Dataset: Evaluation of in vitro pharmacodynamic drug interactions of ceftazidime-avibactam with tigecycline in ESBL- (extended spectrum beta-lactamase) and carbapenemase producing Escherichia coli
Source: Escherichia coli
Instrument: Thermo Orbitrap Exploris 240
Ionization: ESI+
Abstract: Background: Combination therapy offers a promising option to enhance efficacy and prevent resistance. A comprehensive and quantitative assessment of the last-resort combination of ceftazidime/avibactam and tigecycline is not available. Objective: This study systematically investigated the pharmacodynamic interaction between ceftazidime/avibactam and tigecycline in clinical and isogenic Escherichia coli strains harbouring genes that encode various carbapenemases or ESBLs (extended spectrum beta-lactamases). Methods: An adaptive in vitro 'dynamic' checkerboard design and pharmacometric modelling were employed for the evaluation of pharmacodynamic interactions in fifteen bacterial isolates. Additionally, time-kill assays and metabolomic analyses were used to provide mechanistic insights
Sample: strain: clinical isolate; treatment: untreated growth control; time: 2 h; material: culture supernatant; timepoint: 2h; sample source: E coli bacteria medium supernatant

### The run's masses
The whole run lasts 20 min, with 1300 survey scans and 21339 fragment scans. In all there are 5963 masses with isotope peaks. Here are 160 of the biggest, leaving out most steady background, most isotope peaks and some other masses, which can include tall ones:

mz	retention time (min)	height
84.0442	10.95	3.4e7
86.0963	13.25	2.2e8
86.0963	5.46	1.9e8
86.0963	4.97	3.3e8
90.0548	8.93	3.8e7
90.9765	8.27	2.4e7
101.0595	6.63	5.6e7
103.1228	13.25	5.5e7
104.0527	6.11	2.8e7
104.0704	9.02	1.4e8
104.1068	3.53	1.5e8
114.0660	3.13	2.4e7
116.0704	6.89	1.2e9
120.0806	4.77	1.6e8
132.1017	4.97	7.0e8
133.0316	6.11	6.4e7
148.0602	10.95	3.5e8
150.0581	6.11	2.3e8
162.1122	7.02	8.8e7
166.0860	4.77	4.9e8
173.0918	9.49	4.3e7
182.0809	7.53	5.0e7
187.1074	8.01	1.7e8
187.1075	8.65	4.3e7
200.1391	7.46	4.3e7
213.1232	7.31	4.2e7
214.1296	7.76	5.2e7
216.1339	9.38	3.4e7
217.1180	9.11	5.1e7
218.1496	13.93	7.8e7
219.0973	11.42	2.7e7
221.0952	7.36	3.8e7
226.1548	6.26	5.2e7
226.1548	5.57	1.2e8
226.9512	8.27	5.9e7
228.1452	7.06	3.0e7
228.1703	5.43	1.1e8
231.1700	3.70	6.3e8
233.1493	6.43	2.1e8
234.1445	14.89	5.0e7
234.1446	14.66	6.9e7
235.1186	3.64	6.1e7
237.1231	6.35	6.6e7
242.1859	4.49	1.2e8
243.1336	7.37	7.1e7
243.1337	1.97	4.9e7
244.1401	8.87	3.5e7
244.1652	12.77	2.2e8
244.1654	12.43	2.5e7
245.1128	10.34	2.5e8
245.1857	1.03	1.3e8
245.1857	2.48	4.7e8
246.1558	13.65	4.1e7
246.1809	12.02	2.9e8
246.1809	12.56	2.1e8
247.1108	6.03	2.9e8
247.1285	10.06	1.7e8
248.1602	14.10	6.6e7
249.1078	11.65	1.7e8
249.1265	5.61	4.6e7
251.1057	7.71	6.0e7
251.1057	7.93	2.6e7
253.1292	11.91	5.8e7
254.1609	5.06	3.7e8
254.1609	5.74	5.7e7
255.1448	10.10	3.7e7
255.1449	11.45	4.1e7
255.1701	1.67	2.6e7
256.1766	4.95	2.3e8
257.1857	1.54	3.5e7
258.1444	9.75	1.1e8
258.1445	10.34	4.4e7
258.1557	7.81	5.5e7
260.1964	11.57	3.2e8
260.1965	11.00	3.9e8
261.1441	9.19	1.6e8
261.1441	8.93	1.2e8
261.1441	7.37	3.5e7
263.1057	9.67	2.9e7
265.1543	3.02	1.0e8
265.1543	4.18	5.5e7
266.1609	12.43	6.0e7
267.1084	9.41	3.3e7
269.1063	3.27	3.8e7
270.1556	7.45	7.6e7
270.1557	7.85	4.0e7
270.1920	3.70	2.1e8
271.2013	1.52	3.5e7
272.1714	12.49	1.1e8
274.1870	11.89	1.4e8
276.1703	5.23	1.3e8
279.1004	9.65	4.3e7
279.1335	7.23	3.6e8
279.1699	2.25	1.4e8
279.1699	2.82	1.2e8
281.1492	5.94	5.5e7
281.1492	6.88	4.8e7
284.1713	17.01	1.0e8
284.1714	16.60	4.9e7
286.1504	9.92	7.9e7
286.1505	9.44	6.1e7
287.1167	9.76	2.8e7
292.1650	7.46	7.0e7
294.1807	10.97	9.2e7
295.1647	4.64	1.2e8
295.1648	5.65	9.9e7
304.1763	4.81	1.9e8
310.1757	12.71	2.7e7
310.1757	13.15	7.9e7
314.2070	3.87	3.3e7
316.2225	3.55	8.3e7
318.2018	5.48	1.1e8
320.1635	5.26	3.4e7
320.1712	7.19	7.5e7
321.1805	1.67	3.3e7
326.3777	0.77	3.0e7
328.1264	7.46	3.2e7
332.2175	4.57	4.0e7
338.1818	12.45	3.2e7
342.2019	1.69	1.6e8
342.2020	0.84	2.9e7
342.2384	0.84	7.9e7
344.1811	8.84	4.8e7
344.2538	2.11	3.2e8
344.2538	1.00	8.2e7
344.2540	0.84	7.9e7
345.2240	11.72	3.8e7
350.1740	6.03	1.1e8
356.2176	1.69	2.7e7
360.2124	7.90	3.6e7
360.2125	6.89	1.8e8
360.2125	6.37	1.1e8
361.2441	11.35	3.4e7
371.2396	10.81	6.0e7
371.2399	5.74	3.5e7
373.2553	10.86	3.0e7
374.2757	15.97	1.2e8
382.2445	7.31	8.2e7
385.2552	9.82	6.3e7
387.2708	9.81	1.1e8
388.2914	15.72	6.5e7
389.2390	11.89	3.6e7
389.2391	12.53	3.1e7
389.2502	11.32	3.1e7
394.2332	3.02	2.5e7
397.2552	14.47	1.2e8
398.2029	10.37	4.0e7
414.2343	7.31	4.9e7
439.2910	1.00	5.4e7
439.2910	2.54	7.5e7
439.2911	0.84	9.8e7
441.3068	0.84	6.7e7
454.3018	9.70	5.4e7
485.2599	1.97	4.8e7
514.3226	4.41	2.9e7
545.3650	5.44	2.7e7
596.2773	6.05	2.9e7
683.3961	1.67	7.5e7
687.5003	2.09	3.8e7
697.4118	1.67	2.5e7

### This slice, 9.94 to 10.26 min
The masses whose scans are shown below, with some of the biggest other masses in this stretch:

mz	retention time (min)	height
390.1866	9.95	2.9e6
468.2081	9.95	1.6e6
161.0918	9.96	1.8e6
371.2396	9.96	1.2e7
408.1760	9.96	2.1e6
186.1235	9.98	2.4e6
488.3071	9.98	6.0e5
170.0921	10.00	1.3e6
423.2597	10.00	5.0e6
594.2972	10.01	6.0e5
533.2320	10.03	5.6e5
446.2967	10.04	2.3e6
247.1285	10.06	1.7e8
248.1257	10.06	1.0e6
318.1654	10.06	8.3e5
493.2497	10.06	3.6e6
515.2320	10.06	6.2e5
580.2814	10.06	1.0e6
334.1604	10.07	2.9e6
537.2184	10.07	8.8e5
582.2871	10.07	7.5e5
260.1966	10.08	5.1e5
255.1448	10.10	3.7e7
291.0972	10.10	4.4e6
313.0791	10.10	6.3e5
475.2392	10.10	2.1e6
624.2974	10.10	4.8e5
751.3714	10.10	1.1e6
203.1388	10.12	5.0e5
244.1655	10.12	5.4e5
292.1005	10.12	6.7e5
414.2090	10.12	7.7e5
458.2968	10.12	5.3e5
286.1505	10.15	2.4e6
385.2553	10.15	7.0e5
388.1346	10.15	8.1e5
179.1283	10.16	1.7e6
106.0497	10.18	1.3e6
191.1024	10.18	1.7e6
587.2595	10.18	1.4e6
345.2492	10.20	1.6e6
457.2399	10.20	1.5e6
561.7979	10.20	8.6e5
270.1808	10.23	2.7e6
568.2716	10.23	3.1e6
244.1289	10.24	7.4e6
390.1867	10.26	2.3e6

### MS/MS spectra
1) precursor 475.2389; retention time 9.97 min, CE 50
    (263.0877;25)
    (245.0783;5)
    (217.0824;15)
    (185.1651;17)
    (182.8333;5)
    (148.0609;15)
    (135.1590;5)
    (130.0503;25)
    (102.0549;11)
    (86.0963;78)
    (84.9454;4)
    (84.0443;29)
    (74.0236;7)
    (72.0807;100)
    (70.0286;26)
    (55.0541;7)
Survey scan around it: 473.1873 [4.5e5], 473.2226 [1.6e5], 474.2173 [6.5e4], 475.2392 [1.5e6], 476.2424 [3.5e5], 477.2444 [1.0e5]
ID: C20H35N4O9+; most likely C20H34N4O9 as [M+H]+. No structure assigned. Estimated probability 1.00.
Fragment ions: 55.0541: C4H7+; 70.0286: C3H4NO+; 72.0807: C4H10N+; 74.0236: C2H4NO2+; 84.0443: C4H6NO+; 86.0963: C5H12N+; 102.0549: C4H8NO2+; 130.0503: C5H8NO3+; 148.0609: C5H10NO4+; 185.1651: C10H21N2O+; 217.0824: C8H13N2O5+; 263.0877: C9H15N2O7+

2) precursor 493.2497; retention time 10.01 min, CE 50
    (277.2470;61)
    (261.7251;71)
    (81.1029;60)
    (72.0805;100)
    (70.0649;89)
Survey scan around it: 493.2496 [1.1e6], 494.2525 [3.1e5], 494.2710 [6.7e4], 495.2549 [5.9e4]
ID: Ion formula probably C20H37N4O10+. Another ion of the same compound would help confirm this.

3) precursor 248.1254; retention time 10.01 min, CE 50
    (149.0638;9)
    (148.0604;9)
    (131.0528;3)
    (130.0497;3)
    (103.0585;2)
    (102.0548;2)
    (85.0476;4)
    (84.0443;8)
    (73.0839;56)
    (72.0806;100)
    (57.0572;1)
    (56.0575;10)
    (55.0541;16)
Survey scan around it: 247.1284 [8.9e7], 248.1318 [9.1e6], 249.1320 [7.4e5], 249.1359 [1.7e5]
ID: Composition C12H19NNaO3+; not identified further. Another ion of the same compound would help confirm this. Estimated probability 0.94.
Fragment ions: 55.0541: C4H7+; 72.0806: C4H10N+; 84.0443: C4H6NO+

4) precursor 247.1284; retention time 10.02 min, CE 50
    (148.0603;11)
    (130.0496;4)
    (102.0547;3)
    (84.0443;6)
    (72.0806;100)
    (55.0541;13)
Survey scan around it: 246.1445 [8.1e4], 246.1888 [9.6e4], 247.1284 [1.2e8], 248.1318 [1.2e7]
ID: Neutral formula C10H18N2O5 ([M+H]+); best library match Val-Glu, SMILES CC(C)C(N)C(=O)NC(CCC(=O)O)C(=O)O. Stereochemistry is not determined.
Fragment ions: 55.0541: C4H7+; 72.0806: C4H10N+ valine immonium; 84.0443: C4H6NO+; 102.0547: C4H8NO2+; 130.0496: C5H8NO3+; 148.0603: C5H10NO4+ (*NC(CCC(=O)O)C(=O)O)

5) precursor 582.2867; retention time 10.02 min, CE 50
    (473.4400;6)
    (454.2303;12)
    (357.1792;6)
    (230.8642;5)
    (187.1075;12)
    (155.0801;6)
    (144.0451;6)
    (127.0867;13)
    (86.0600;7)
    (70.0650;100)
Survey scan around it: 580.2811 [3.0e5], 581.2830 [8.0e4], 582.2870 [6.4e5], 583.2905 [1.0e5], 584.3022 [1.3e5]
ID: Ion formula probably C25H40N7O9+. Estimated probability 0.57.
Fragment ions: 70.0650: C4H8N+; 86.0600: C4H8NO+; 127.0867: C6H11N2O+; 144.0451: C9H6NO+; 187.1075: C8H15N2O3+

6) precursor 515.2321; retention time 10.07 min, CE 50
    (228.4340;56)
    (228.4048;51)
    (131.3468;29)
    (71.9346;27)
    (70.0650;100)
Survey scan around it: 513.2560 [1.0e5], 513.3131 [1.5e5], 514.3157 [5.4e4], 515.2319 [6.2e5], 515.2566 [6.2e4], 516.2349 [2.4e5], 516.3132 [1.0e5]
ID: Ion formula probably C20H36N4NaO10+. Another ion of the same compound would help confirm this. Much of the strong signal is not assigned to this ion.

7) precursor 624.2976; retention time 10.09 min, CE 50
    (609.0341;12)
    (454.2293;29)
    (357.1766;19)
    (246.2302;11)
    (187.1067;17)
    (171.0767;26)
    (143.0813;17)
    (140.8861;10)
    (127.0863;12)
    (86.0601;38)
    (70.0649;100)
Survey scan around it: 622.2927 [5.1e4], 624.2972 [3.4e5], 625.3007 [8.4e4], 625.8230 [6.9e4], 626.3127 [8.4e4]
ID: C27H42N7O10+; most likely C27H41N7O10 as [M+H]+. No structure assigned. Estimated probability 0.77.
Fragment ions: 70.0649: C4H8N+; 86.0601: C4H8NO+; 127.0863: C6H11N2O+; 143.0813: C6H11N2O2+; 171.0767: C7H11N2O3+; 187.1067: C8H15N2O3+; 357.1766: C15H25N4O6+; 454.2293: C20H32N5O7+

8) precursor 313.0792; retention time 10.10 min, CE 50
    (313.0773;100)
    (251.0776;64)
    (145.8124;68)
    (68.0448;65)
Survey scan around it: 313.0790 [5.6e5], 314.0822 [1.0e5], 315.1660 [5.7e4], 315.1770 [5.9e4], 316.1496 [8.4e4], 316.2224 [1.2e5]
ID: Composition C14H14N2NaO5+; not identified further. Another ion of the same compound would help confirm this.

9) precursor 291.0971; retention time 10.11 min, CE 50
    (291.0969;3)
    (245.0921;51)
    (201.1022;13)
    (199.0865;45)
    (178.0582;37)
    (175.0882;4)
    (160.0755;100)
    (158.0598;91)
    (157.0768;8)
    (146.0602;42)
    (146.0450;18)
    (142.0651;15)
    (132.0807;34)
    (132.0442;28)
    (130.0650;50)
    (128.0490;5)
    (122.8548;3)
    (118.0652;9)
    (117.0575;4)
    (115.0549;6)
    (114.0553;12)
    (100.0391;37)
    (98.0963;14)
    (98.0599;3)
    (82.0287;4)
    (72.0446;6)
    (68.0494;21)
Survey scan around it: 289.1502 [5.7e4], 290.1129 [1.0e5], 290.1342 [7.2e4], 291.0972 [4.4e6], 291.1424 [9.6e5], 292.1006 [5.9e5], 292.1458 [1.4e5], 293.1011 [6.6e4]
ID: Composition C14H15N2O5+; not identified further. Estimated probability 0.99. Class: Carboxylic acids and derivatives.
Fragment ions: 68.0494: C4H6N+; 72.0446: C3H6NO+; 100.0391: C4H6NO2+; 114.0553: C5H8NO2+; 115.0549: C9H7+; 118.0652: C8H8N+; 128.0490: C9H6N+; 130.0650: C9H8N+; 132.0442: C8H6NO+; 132.0807: C9H10N+; 142.0651: C10H8N+; 146.0450: C5H8NO4+; 146.0602: C9H8NO+; 157.0768: C10H9N2+; 158.0598: C10H8NO+; 160.0755: C10H10NO+; 199.0865: C12H11N2O+; 201.1022: C12H13N2O+; 245.0921: C13H13N2O3+; 291.0969: C14H15N2O5+ precursor

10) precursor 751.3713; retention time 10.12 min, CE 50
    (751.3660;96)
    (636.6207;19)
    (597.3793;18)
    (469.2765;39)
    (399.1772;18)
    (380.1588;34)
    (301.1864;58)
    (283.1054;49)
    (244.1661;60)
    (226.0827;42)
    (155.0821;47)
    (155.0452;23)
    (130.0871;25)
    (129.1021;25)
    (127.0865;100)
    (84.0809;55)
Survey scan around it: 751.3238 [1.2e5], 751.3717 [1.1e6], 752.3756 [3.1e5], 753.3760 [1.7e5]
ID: By mass alone: 155.0452 C6H7N2O3+, 129.1021 C6H13N2O+, 127.0865 C6H11N2O+, 84.0809 C5H10N+.

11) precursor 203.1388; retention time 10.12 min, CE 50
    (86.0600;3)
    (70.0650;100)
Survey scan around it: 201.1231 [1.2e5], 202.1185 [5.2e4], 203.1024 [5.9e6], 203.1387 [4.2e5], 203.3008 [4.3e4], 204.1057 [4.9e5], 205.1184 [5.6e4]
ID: Composition C9H19N2O3+; not identified further. Estimated probability 0.99.
Fragment ions: 70.0650: C4H8N+

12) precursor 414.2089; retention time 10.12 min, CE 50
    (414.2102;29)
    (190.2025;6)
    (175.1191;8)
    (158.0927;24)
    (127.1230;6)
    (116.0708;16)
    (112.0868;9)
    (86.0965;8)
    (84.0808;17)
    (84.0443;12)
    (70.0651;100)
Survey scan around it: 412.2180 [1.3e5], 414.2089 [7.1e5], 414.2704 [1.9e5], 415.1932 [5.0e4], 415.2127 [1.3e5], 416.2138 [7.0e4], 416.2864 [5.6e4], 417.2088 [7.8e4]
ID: Ion formula probably C16H28N7O6+. Estimated probability 0.68.
Possible structures for C16H27N7O6 [M+H]+ (probability): 41% NC(=O)CCC(NC(=O)C1CCC(=O)N1)C(=O)NC(CCCN=C(N)N)C(=O)O; 59% other
Fragment ions: 70.0651: C4H8N+; 84.0443: C4H6NO+; 84.0808: C5H10N+; 86.0965: C5H12N+; 112.0868: C5H10N3+; 116.0708: C5H10NO2+; 127.1230: C7H15N2+; 158.0927: C6H12N3O2+; 175.1191: C6H15N4O2+; 190.2025: C8H24N5+; 414.2102: C16H28N7O6+ precursor

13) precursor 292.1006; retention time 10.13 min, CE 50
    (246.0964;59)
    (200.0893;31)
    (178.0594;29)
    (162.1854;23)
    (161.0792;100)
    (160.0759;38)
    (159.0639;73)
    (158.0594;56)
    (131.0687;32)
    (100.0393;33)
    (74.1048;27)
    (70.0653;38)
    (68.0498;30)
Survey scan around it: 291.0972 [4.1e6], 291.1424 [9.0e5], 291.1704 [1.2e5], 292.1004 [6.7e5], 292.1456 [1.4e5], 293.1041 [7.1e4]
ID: Composition C14H15N2O5+; not identified further. The selected precursor is its M+1 isotope peak.

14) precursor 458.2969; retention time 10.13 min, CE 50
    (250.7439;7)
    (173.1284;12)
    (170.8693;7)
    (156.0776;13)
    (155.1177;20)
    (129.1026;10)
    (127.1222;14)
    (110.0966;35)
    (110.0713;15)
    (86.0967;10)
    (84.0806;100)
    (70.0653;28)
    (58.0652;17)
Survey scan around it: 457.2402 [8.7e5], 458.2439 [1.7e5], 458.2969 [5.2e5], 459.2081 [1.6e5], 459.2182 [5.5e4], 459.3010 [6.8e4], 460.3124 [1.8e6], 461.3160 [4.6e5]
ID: Tentative formulas, best first: C21H40N5O6+, score 0.69. The first would be C21H39N5O6 as [M+H]+. If C21H40N5O6+: fragment formulas: 173.1284 C8H17N2O2+, 155.1177 C8H15N2O+, 129.1026 C6H13N2O+, 127.1222 C7H15N2+, 110.0966 C7H12N+, 110.0713 C5H8N3+, 86.0967 C5H12N+, 84.0806 C5H10N+, 70.0653 C4H8N+, 58.0652 C3H8N+.

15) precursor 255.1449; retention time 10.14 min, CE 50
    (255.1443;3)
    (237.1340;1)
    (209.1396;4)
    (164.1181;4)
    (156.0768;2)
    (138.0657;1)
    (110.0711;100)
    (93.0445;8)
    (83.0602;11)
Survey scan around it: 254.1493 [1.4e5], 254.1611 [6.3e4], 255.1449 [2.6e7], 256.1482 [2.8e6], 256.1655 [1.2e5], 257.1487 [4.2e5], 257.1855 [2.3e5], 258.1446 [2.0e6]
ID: Level 3: C11H18N4O3 | [M+H]+ | histidyl-dl-valine or isomer | CC(C)C(NC(=O)C(N)Cc1c[nH]cn1)C(=O)O. Class: Organic acids and derivatives > Carboxylic acids and derivatives.
Fragment ions: 83.0602: C4H7N2+; 93.0445: C5H5N2+; 110.0711: C5H8N3+; 138.0657: C6H8N3O+; 156.0768: C6H10N3O2+; 164.1181: C9H14N3+; 209.1396: C10H17N4O+; 237.1340: C11H17N4O2+; 255.1443: C11H19N4O3+ precursor

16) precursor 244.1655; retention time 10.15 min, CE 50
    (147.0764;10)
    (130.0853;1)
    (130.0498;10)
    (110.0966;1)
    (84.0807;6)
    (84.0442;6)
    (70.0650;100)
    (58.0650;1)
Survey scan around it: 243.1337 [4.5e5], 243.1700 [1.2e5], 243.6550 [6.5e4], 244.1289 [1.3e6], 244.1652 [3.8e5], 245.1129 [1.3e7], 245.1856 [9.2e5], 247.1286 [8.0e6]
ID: Composition C11H22N3O3+; not identified further. May be an in-source fragment. Estimated probability 0.91.
Fragment ions: 70.0650: C4H8N+; 84.0442: C4H6NO+; 84.0807: C5H10N+; 130.0498: C5H8NO3+; 147.0764: C5H11N2O3+

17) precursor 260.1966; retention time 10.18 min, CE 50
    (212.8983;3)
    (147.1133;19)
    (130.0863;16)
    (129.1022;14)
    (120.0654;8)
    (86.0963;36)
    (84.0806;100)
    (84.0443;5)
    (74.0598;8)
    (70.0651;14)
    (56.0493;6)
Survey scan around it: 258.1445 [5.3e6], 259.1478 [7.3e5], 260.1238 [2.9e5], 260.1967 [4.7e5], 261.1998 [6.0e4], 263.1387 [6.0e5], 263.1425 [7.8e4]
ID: C12H26N3O3+; most likely C12H25N3O3 as [M+H]+. No structure assigned. Estimated probability 0.98. Class: Carboxylic acids and derivatives.
Fragment ions: 56.0493: C3H6N+; 70.0651: C4H8N+; 74.0598: C3H8NO+; 84.0443: C4H6NO+; 84.0806: C5H10N+; 86.0963: C5H12N+; 120.0654: C4H10NO3+; 129.1022: C6H13N2O+; 130.0863: C6H12NO2+; 147.1133: C6H15N2O2+

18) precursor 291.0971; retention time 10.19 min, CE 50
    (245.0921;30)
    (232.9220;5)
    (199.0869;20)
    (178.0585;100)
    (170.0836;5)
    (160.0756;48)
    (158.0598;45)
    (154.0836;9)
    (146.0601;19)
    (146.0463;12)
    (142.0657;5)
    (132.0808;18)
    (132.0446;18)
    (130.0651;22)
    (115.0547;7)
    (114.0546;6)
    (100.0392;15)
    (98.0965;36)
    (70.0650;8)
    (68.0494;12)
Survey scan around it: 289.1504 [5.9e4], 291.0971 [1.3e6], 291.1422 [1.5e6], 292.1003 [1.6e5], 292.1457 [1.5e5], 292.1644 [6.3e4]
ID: C14H15N2O5+; most likely C14H14N2O5 as [M+H]+. No structure assigned. Estimated probability 0.92. Class: Carboxylic acids and derivatives.
Fragment ions: 68.0494: C4H6N+; 70.0650: C4H8N+; 100.0392: C4H6NO2+; 114.0546: C5H8NO2+; 115.0547: C9H7+; 130.0651: C9H8N+; 132.0446: C8H6NO+; 132.0808: C9H10N+; 142.0657: C10H8N+; 146.0463: C8H6N2O+•; 146.0601: C9H8NO+; 158.0598: C10H8NO+; 160.0756: C10H10NO+; 199.0869: C12H11N2O+; 245.0921: C13H13N2O3+

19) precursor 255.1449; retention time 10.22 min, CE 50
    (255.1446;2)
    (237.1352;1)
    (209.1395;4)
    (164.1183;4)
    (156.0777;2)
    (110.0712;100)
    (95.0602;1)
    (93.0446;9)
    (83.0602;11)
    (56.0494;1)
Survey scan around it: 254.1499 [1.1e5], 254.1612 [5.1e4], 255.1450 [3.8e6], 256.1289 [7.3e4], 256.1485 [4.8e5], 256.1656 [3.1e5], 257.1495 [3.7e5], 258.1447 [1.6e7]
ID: Tentative: histidyl-dl-valine (C11H18N4O3, [M+H]+), CC(C)C(NC(=O)C(N)Cc1c[nH]cn1)C(=O)O, or a close isomer. Compound class: Organic acids and derivatives > Carboxylic acids and derivatives.
Fragment ions: 83.0602: C4H7N2+; 93.0446: C5H5N2+; 95.0602: C5H7N2+; 110.0712: C5H8N3+; 164.1183: C9H14N3+; 209.1395: C10H17N4O+; 237.1352: C11H17N4O2+; 255.1446: C11H19N4O3+ precursor

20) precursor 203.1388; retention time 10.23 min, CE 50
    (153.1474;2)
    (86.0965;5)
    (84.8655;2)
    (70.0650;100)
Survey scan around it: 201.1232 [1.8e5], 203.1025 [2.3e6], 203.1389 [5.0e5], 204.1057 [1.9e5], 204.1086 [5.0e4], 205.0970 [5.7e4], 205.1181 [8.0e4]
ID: Composition C9H19N2O3+; not identified further. Estimated probability 0.99.
Fragment ions: 70.0650: C4H8N+; 86.0965: C5H12N+

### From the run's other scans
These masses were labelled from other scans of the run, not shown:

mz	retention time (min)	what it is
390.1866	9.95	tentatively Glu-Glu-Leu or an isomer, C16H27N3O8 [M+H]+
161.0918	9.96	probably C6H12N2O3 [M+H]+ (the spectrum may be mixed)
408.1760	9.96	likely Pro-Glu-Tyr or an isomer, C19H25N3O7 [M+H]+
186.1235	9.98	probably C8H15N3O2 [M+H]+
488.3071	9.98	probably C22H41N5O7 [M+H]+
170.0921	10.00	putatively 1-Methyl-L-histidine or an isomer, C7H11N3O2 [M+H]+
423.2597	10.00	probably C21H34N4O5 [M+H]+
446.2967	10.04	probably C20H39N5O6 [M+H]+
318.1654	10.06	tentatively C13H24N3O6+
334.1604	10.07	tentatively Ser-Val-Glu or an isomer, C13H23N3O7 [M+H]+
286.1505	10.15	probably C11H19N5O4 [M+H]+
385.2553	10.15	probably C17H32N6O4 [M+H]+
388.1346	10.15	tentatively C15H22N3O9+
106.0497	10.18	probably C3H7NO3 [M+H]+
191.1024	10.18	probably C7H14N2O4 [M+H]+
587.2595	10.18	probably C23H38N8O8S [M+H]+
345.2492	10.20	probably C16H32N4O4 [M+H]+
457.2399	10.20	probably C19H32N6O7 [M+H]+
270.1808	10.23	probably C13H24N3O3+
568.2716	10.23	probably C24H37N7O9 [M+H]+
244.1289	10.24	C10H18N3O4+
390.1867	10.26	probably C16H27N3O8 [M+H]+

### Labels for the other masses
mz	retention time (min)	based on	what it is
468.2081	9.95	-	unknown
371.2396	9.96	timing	probably [2M+H]+ of the molecule that gives 186.1235 (C8H15N3O2)
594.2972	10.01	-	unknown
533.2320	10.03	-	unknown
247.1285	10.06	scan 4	putatively Val-Glu, C10H18N2O5 [M+H]+
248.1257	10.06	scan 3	probably C12H19NNaO3+
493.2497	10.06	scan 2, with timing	probably [2M+H]+ of the molecule that gives 247.1285 (putatively Val-Glu)
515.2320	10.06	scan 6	tentatively C20H36N4NaO10+ (the spectrum may be mixed)
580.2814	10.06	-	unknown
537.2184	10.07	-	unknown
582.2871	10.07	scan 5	tentatively C25H40N7O9+
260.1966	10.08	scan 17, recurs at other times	probably C12H25N3O3 [M+H]+ (perhaps background, or a peak's tail)
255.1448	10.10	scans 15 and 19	tentatively histidyl-dl-valine or an isomer, C11H18N4O3 [M+H]+
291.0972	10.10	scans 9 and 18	probably C14H14N2O5 [M+H]+
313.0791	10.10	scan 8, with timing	probably [M+Na]+ of the molecule that gives 291.0972 (C14H14N2O5)
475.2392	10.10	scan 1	probably C20H34N4O9 [M+H]+
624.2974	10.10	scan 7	probably C27H41N7O10 [M+H]+
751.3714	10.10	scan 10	unknown
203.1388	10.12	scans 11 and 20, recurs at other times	C9H19N2O3+ (perhaps background, or a peak's tail)
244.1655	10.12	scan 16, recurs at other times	C11H22N3O3+ (perhaps background, or a peak's tail)
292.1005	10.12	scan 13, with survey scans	probably an isotope peak of 291.0972
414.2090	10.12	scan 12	tentatively C16H28N7O6+
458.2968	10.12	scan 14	unknown
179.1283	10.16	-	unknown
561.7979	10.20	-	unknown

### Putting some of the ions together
- At 9.98 min, 2 masses probably come from one molecule, C8H15N3O2: 186.1235 [M+H]+ and 371.2396 [2M+H]+.
- At 10.06 min, 2 masses probably come from one molecule, putatively Val-Glu (C10H18N2O5): 247.1285 [M+H]+ and 493.2497 [2M+H]+.
- At 10.10 min, 2 masses probably come from one molecule, C14H14N2O5: 291.0972 [M+H]+ and 313.0791 [M+Na]+.